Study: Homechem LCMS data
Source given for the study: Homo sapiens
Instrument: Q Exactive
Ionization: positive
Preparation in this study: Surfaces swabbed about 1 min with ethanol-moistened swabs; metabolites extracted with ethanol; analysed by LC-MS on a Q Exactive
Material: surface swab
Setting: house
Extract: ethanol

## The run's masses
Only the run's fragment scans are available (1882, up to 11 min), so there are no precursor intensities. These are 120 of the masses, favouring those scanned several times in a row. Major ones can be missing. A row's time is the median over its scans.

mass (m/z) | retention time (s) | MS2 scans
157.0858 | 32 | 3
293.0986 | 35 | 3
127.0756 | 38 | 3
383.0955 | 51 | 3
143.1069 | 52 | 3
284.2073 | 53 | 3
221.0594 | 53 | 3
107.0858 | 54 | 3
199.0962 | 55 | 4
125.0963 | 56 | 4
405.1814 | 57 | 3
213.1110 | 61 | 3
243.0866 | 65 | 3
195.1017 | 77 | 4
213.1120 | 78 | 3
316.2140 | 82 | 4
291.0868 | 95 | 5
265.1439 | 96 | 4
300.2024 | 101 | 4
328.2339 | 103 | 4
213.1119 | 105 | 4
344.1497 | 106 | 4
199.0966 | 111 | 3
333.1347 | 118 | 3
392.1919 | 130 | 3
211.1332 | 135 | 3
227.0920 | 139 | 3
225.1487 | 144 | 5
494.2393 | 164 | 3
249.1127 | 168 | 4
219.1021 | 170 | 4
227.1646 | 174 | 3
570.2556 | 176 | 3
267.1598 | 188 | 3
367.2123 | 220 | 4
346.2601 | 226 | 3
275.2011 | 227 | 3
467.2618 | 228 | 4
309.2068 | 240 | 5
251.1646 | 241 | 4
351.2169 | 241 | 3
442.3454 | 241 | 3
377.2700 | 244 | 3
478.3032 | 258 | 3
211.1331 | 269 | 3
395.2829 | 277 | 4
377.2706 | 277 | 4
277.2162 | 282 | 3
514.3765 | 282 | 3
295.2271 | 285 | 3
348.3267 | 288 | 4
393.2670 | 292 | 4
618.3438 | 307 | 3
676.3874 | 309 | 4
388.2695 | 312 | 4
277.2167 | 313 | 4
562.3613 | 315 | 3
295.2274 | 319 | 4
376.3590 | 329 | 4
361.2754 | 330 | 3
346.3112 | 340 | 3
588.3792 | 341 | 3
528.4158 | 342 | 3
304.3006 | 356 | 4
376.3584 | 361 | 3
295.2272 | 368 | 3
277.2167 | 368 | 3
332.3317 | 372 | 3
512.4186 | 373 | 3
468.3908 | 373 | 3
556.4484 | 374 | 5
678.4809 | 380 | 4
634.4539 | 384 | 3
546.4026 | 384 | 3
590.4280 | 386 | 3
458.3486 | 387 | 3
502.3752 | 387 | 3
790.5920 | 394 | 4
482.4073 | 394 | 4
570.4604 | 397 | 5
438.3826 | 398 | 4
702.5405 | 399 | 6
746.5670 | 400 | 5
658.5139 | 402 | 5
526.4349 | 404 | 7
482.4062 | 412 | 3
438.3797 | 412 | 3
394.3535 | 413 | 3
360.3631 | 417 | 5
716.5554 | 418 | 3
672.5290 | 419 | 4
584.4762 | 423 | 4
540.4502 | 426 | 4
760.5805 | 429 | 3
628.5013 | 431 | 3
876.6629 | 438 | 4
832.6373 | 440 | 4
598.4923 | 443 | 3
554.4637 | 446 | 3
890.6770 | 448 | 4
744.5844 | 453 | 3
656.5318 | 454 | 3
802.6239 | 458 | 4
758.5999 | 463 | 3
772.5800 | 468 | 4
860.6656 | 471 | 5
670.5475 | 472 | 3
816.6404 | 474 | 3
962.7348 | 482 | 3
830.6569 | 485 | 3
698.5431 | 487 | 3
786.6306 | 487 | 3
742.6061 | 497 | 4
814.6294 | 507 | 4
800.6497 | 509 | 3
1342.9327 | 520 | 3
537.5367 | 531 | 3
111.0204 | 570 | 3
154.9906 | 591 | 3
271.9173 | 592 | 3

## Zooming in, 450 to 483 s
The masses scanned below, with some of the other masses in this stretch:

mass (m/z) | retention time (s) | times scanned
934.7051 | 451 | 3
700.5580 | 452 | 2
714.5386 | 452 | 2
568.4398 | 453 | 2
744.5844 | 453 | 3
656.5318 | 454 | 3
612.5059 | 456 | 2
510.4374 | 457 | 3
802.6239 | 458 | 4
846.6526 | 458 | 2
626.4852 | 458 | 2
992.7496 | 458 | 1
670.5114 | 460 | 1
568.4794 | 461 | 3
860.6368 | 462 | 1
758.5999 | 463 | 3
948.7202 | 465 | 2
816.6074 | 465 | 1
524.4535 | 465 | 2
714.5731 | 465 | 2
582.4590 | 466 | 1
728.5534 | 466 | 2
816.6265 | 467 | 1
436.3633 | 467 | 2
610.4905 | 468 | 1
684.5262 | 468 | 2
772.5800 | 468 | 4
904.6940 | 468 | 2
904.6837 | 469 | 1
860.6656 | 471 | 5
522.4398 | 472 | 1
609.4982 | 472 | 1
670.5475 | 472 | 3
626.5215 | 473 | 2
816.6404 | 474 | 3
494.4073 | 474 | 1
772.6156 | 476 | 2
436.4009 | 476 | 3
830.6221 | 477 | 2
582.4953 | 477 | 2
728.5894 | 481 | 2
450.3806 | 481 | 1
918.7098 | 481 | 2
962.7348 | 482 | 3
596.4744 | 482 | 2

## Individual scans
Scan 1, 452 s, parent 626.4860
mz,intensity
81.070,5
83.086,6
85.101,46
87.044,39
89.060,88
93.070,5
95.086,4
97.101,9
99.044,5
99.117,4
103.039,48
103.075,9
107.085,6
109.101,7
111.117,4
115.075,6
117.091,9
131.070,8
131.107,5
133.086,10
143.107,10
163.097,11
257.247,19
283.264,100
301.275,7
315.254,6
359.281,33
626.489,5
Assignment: [M+NH4]+ of C32H64O10; a weak lead is CCCCCCCCCCCCCCCCOCCOCCOCCOCCOCCOCCOCCOCC(=O)O or something close to it. Confidence 0.63.
Annotated peaks:
626.489 C32H68NO10+ precursor
315.254 C18H35O4+
301.275 C18H37O3+
283.264 C18H35O2+
257.247 C16H33O2+
163.097 C7H15O4+
143.107 C8H15O2+
133.086 C6H13O3+
131.107 C7H15O2+
131.070 C6H11O3+
117.091 C6H13O2+
115.075 C6H11O2+
111.117 C8H15+
109.101 C8H13+
107.085 C8H11+
103.075 C5H11O2+
103.039 C4H7O3+
99.117 C7H15+
99.044 C5H7O2+
97.101 C7H13+
95.086 C7H11+
93.070 C7H9+
89.060 C4H9O2+
87.044 C4H7O2+
85.101 C6H13+
83.086 C6H11+
81.070 C6H9+

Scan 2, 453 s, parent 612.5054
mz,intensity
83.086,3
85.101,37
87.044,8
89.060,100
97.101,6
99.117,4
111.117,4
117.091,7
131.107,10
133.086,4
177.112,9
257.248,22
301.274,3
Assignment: [M+NH4]+ of C32H66O9; a weak lead is CCCCCCCCCCCCCCCCOCCOCCOCCOCCOCCOCCOCCOCCO or something close to it. Confidence 0.52. Class: Organooxygen compounds.
Annotated peaks:
257.248 C16H33O2+
131.107 C7H15O2+
117.091 C6H13O2+
99.117 C7H15+
97.101 C7H13+
87.044 C4H7O2+
85.101 C6H13+

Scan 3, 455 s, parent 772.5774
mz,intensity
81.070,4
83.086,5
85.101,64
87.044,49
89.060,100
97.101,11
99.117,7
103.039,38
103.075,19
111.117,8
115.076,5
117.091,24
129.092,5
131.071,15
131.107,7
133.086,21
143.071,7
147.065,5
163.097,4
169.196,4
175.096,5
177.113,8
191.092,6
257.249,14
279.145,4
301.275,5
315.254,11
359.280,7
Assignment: Ion formula probably C39H82NO13+. Confidence 0.56.
Ranked candidates for C39H78O13 [M+NH4]+:
C=CCOCCOCCOCCOCCOCCOCCOCCOCCOCCOCCOCCOCCOCCCCCCCCCCCC (0.38)
CCCCCCCCCCCCOCCOCCOCCOCCOCCOCCOCCOCCOCCOCCOCCOC1CCCCO1 (0.08)
CCCCCCCCCCCCOCCOCCOCCOCCOCCOCCOCCOCCOCCOCCOCCC(=O)OC(C)(C)C (0.03)
none of these (0.51)
Annotated peaks:
359.280 C20H39O5+
315.254 C18H35O4+
301.275 C18H37O3+
257.249 C16H33O2+
191.092 C8H15O5+
177.113 C8H17O4+
175.096 C8H15O4+
169.196 C12H25+
163.097 C7H15O4+
147.065 C6H11O4+
143.071 C7H11O3+
133.086 C6H13O3+
131.107 C7H15O2+
131.071 C6H11O3+
129.092 C7H13O2+
117.091 C6H13O2+
115.076 C6H11O2+
111.117 C8H15+
103.075 C5H11O2+
103.039 C4H7O3+
99.117 C7H15+
97.101 C7H13+
89.060 C4H9O2+
87.044 C4H7O2+
85.101 C6H13+
83.086 C6H11+
81.070 C6H9+

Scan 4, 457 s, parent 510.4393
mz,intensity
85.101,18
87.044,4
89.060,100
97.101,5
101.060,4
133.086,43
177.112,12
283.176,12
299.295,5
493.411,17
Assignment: [M+NH4]+ of C27H56O7; a weak lead is CCCCCCCCCCCCCCCOCCOCCOCCOCCOCCOCCO or something close to it. Confidence 0.50.
Annotated peaks:
493.411 C27H57O7+
283.176 C12H27O7+
97.101 C7H13+
85.101 C6H13+

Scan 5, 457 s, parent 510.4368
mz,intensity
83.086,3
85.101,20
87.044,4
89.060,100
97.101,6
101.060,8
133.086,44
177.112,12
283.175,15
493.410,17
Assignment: [M+NH4]+ of C27H56O7; a weak lead is CCCCCCCCCCCCCCCOCCOCCOCCOCCOCCOCCO or something close to it. Confidence 0.50.
Annotated peaks:
493.410 C27H57O7+
283.175 C12H27O7+
101.060 C5H9O2+
97.101 C7H13+
87.044 C4H7O2+
85.101 C6H13+

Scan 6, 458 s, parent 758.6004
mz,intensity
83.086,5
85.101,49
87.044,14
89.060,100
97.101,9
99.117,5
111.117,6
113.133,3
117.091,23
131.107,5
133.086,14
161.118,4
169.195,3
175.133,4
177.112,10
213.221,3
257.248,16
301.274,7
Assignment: [M+NH4]+ of C39H80O12; a weak lead is CCCCCCCCCCCCCCCCCOCCOCCOCCOCCOCCOCCOCCOCCOCCOCCOCCO or something close to it. Confidence 0.52.
Annotated peaks:
301.274 C18H37O3+
257.248 C16H33O2+
177.112 C8H17O4+
133.086 C6H13O3+
131.107 C7H15O2+
117.091 C6H13O2+
111.117 C8H15+
99.117 C7H15+
97.101 C7H13+
89.060 C4H9O2+
87.044 C4H7O2+
85.101 C6H13+
83.086 C6H11+

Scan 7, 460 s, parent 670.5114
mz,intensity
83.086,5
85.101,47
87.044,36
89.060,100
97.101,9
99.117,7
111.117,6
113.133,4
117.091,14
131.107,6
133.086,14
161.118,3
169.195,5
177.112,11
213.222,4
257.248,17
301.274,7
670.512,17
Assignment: C34H72NO11+; most likely C34H68O11 as [M+NH4]+. No structure assigned. Confidence 0.81.
Ranked candidates:
C=COCCOCCOCCOCCOCCOCCOCCOCCOCCOCCOCCCCCCCCCCCC as [M+NH4]+ (0.11)
CCCCCCCCCCCCOCCOCCOCCOCCOCCOCCOCCOCCOCCOCCOCCN as [M+H]+ (0.06)
none of these (0.83)
Annotated peaks:
670.512 C34H72NO11+ precursor
301.274 C18H37O3+
257.248 C16H33O2+
213.222 C14H29O+
177.112 C8H17O4+
169.195 C12H25+
133.086 C6H13O3+
131.107 C7H15O2+
117.091 C6H13O2+
111.117 C8H15+
99.117 C7H15+
97.101 C7H13+
89.060 C4H9O2+
87.044 C4H7O2+
85.101 C6H13+
83.086 C6H11+

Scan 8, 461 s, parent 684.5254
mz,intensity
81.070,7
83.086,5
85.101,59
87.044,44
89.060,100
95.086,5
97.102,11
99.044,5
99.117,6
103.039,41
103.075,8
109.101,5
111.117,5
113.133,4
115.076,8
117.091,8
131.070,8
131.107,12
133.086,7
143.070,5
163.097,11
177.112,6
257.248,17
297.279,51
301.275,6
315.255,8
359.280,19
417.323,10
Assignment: C35H74NO11+; most likely C35H70O11 as [M+NH4]+. No structure assigned. Confidence 0.89.
Ranked candidates for C35H70O11 [M+NH4]+:
C=CCOCCOCCOCCOCCOCCOCCOCCOCCOCCOCCOCCCCCCCCCCCC (0.44)
CCCCCCCCCCCCOCCOCCOCCOCCOCCOCCOCCOCCOCCOC1CCCCO1 (0.05)
CCCCCCCCCCCCOCCOCCOCCOCCOCCOCCOCCOCCOCCC(=O)OC(C)(C)C (0.04)
none of these (0.47)
Annotated peaks:
359.280 C20H39O5+
315.255 C18H35O4+
301.275 C18H37O3+
297.279 C19H37O2+
257.248 C16H33O2+
177.112 C8H17O4+
163.097 C7H15O4+
143.070 C7H11O3+
133.086 C6H13O3+
131.107 C7H15O2+
131.070 C6H11O3+
117.091 C6H13O2+
115.076 C6H11O2+
113.133 C8H17+
111.117 C8H15+
109.101 C8H13+
103.075 C5H11O2+
103.039 C4H7O3+
99.117 C7H15+
99.044 C5H7O2+
97.102 C7H13+
95.086 C7H11+
89.060 C4H9O2+
87.044 C4H7O2+
85.101 C6H13+
83.086 C6H11+
81.070 C6H9+

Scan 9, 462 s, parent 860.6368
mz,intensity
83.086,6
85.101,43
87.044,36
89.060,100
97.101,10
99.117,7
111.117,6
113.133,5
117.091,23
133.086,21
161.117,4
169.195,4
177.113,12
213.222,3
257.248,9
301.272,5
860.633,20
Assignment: By mass alone: 133.086 C6H13O3+, 117.091 C6H13O2+, 111.117 C8H15+, 99.117 C7H15+, 97.101 C7H13+, 89.060 C4H9O2+, 87.044 C4H7O2+, 85.101 C6H13+, 83.086 C6H11+. No formula scored well. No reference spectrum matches.

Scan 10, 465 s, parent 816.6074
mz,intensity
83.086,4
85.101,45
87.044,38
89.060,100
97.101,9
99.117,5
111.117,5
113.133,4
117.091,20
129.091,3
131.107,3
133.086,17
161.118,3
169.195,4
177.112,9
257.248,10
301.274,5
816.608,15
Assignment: By mass alone: 133.086 C6H13O3+, 117.091 C6H13O2+, 111.117 C8H15+, 97.101 C7H13+, 89.060 C4H9O2+, 87.044 C4H7O2+, 85.101 C6H13+. No formula scored well. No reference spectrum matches.

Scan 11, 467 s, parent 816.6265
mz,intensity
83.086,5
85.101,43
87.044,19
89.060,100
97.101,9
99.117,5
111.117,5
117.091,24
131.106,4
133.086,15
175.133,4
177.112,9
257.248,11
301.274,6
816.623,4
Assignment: By mass alone: 133.086 C6H13O3+, 117.091 C6H13O2+, 99.117 C7H15+, 97.101 C7H13+, 89.060 C4H9O2+, 87.044 C4H7O2+, 85.101 C6H13+. No formula scored well. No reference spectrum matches.

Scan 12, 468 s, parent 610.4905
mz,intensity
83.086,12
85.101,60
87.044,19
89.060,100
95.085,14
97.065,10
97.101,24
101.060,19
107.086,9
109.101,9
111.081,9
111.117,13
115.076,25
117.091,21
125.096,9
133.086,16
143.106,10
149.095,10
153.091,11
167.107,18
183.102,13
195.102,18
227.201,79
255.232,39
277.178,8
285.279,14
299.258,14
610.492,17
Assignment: By mass alone: 133.086 C6H13O3+, 125.096 C8H13O+, 117.091 C6H13O2+, 115.076 C6H11O2+, 111.117 C8H15+, 111.081 C7H11O+, 109.101 C8H13+, 107.086 C8H11+, 101.060 C5H9O2+, 97.101 C7H13+, 97.065 C6H9O+, 95.085 C7H11+, 89.060 C4H9O2+, 87.044 C4H7O2+, 85.101 C6H13+, 83.086 C6H11+. Candidate ion formulas, none certain: C32H68NO9+, score 0.42. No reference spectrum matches.

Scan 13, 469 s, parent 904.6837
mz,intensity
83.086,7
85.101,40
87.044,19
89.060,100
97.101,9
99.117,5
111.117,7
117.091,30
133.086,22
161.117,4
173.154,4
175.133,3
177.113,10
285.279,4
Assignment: By mass alone: 133.086 C6H13O3+, 117.091 C6H13O2+, 111.117 C8H15+, 97.101 C7H13+, 89.060 C4H9O2+, 87.044 C4H7O2+, 85.101 C6H13+, 83.086 C6H11+. No formula scored well. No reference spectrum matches.

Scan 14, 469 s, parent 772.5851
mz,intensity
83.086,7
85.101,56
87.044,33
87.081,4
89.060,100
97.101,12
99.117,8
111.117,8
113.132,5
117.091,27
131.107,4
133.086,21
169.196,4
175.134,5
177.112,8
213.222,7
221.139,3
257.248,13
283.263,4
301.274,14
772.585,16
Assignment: By mass alone: 133.086 C6H13O3+, 117.091 C6H13O2+, 111.117 C8H15+, 99.117 C7H15+, 97.101 C7H13+, 89.060 C4H9O2+, 87.044 C4H7O2+, 85.101 C6H13+, 83.086 C6H11+. No formula scored well. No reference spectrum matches.

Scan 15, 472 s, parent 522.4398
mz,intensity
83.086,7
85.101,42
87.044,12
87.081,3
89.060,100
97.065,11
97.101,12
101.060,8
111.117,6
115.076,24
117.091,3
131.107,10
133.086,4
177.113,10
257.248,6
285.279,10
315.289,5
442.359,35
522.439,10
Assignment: Ion formula probably C28H60NO7+. Confidence 0.51.
Annotated peaks:
522.439 C28H60NO7+ precursor
315.289 C19H39O3+
285.279 C18H37O2+
257.248 C16H33O2+
131.107 C7H15O2+
115.076 C6H11O2+
111.117 C8H15+
101.060 C5H9O2+
97.101 C7H13+
97.065 C6H9O+
87.044 C4H7O2+
85.101 C6H13+
83.086 C6H11+

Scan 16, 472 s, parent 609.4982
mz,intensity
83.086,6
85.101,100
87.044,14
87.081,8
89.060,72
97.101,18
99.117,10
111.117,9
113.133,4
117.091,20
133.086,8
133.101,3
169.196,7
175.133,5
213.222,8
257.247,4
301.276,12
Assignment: [M+H]+ of C33H68O9; a weak lead is CCCCCCCCCCCCOCC(C)OCC(C)OCC(C)OCC(C)OCC(C)OCCOCCOCCO or something close to it. Confidence 0.51. Class: Organooxygen compounds.
Annotated peaks:
213.222 C14H29O+
175.133 C9H19O3+
169.196 C12H25+
117.091 C6H13O2+
113.133 C8H17+
111.117 C8H15+
99.117 C7H15+
97.101 C7H13+
87.081 C5H11O+
87.044 C4H7O2+
85.101 C6H13+
83.086 C6H11+

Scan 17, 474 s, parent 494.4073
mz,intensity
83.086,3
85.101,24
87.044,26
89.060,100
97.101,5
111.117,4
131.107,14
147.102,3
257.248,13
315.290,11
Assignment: C26H56NO7+; most likely C26H52O7 as [M+NH4]+. No structure assigned. A better scan would help confirm this. Confidence 0.75.
Ranked candidates for C26H52O7 [M+NH4]+:
CCCCCCCCCCCCCCCCOCCOCCOCCOCCOCC(=O)O (0.11)
none of these (0.89)
Annotated peaks:
315.290 C19H39O3+
257.248 C16H33O2+
131.107 C7H15O2+
97.101 C7H13+
87.044 C4H7O2+
85.101 C6H13+

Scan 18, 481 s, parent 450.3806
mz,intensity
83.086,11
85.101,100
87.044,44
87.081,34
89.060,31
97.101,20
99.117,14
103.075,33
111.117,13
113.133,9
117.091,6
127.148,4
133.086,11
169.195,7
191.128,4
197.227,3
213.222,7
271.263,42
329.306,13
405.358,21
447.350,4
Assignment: C24H52NO6+; most likely C24H48O6 as [M+NH4]+. No structure assigned. Confidence 0.81.
Annotated peaks:
405.358 C23H49O5+
329.306 C20H41O3+
271.263 C17H35O2+
213.222 C14H29O+
191.128 C9H19O4+
169.195 C12H25+
117.091 C6H13O2+
113.133 C8H17+
111.117 C8H15+
103.075 C5H11O2+
99.117 C7H15+
97.101 C7H13+
87.081 C5H11O+
87.044 C4H7O2+
85.101 C6H13+
83.086 C6H11+

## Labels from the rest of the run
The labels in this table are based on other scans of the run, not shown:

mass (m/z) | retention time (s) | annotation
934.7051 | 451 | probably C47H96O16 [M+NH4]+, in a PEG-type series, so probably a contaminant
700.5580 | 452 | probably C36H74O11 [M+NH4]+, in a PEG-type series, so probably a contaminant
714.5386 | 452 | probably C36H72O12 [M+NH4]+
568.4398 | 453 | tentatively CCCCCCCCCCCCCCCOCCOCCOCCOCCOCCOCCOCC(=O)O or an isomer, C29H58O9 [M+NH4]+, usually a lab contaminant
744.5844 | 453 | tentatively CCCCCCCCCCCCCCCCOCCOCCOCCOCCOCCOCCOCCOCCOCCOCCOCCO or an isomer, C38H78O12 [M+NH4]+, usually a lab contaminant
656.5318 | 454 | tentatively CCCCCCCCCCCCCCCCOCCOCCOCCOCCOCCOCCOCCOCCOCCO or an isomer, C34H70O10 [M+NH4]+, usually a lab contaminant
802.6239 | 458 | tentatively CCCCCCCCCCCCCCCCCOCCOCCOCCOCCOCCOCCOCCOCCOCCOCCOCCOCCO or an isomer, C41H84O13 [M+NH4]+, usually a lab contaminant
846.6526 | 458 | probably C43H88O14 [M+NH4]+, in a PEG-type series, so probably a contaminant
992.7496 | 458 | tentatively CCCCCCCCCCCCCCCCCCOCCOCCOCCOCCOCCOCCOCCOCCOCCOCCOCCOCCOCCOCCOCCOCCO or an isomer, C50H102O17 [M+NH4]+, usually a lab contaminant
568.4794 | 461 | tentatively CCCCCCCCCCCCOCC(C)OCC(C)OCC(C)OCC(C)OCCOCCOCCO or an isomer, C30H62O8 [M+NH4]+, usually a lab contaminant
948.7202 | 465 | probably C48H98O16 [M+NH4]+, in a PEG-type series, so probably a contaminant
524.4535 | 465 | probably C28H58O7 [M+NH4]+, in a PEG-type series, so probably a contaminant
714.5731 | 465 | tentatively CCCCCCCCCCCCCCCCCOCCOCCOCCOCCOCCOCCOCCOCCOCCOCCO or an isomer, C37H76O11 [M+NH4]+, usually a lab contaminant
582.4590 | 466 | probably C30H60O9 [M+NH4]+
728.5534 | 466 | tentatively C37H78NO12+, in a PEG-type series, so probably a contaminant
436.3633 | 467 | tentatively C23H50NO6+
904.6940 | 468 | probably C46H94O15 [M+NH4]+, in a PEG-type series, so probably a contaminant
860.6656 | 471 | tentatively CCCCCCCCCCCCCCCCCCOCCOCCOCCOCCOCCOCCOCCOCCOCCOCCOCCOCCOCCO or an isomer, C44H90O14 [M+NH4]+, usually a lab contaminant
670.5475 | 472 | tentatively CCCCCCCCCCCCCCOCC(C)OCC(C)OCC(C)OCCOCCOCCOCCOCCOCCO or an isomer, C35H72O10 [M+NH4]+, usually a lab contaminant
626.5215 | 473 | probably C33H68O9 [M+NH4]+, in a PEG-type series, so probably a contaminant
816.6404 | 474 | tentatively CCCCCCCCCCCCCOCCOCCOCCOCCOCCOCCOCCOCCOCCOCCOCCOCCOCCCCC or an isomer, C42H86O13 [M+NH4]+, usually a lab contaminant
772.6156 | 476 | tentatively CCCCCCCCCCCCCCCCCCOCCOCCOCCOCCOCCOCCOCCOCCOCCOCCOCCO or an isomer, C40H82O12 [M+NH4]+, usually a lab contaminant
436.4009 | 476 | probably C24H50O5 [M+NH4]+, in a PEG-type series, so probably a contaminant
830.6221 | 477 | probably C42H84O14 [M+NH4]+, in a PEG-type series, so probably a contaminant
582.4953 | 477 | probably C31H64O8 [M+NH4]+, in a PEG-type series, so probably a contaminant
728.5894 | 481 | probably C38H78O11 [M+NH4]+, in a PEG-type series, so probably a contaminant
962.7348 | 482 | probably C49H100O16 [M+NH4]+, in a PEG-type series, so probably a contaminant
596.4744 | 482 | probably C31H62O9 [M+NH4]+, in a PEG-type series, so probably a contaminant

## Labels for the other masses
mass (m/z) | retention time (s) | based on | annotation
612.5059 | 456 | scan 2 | tentatively CCCCCCCCCCCCCCCCOCCOCCOCCOCCOCCOCCOCCOCCO or an isomer, C32H66O9 [M+NH4]+, usually a lab contaminant
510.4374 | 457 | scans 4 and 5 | tentatively CCCCCCCCCCCCCCCOCCOCCOCCOCCOCCOCCO or an isomer, C27H56O7 [M+NH4]+, usually a lab contaminant
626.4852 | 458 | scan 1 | tentatively CCCCCCCCCCCCCCCCOCCOCCOCCOCCOCCOCCOCCOCC(=O)O or an isomer, C32H64O10 [M+NH4]+, usually a lab contaminant
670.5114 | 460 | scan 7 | probably C34H68O11 [M+NH4]+
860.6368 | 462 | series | likely an ethoxylated polymer, one of a series with steps of C2H4O
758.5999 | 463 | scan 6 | tentatively CCCCCCCCCCCCCCCCCOCCOCCOCCOCCOCCOCCOCCOCCOCCOCCOCCO or an isomer, C39H80O12 [M+NH4]+, usually a lab contaminant
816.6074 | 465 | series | likely an ethoxylated polymer, one of a series with steps of C2H4O
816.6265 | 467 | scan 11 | not assigned
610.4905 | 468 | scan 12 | not assigned
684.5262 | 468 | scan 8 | probably C35H70O11 [M+NH4]+, in a PEG-type series, so probably a contaminant
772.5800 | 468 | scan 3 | tentatively C39H82NO13+, in a PEG-type series, so probably a contaminant
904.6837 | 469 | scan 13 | not assigned
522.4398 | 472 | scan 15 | tentatively C28H60NO7+
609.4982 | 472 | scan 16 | tentatively CCCCCCCCCCCCOCC(C)OCC(C)OCC(C)OCC(C)OCC(C)OCCOCCOCCO or an isomer, C33H68O9 [M+H]+, usually a lab contaminant
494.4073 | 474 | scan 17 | probably C26H52O7 [M+NH4]+
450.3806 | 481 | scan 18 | probably C24H48O6 [M+NH4]+
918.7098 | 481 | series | likely an ethoxylated polymer, one of a series with steps of C2H4O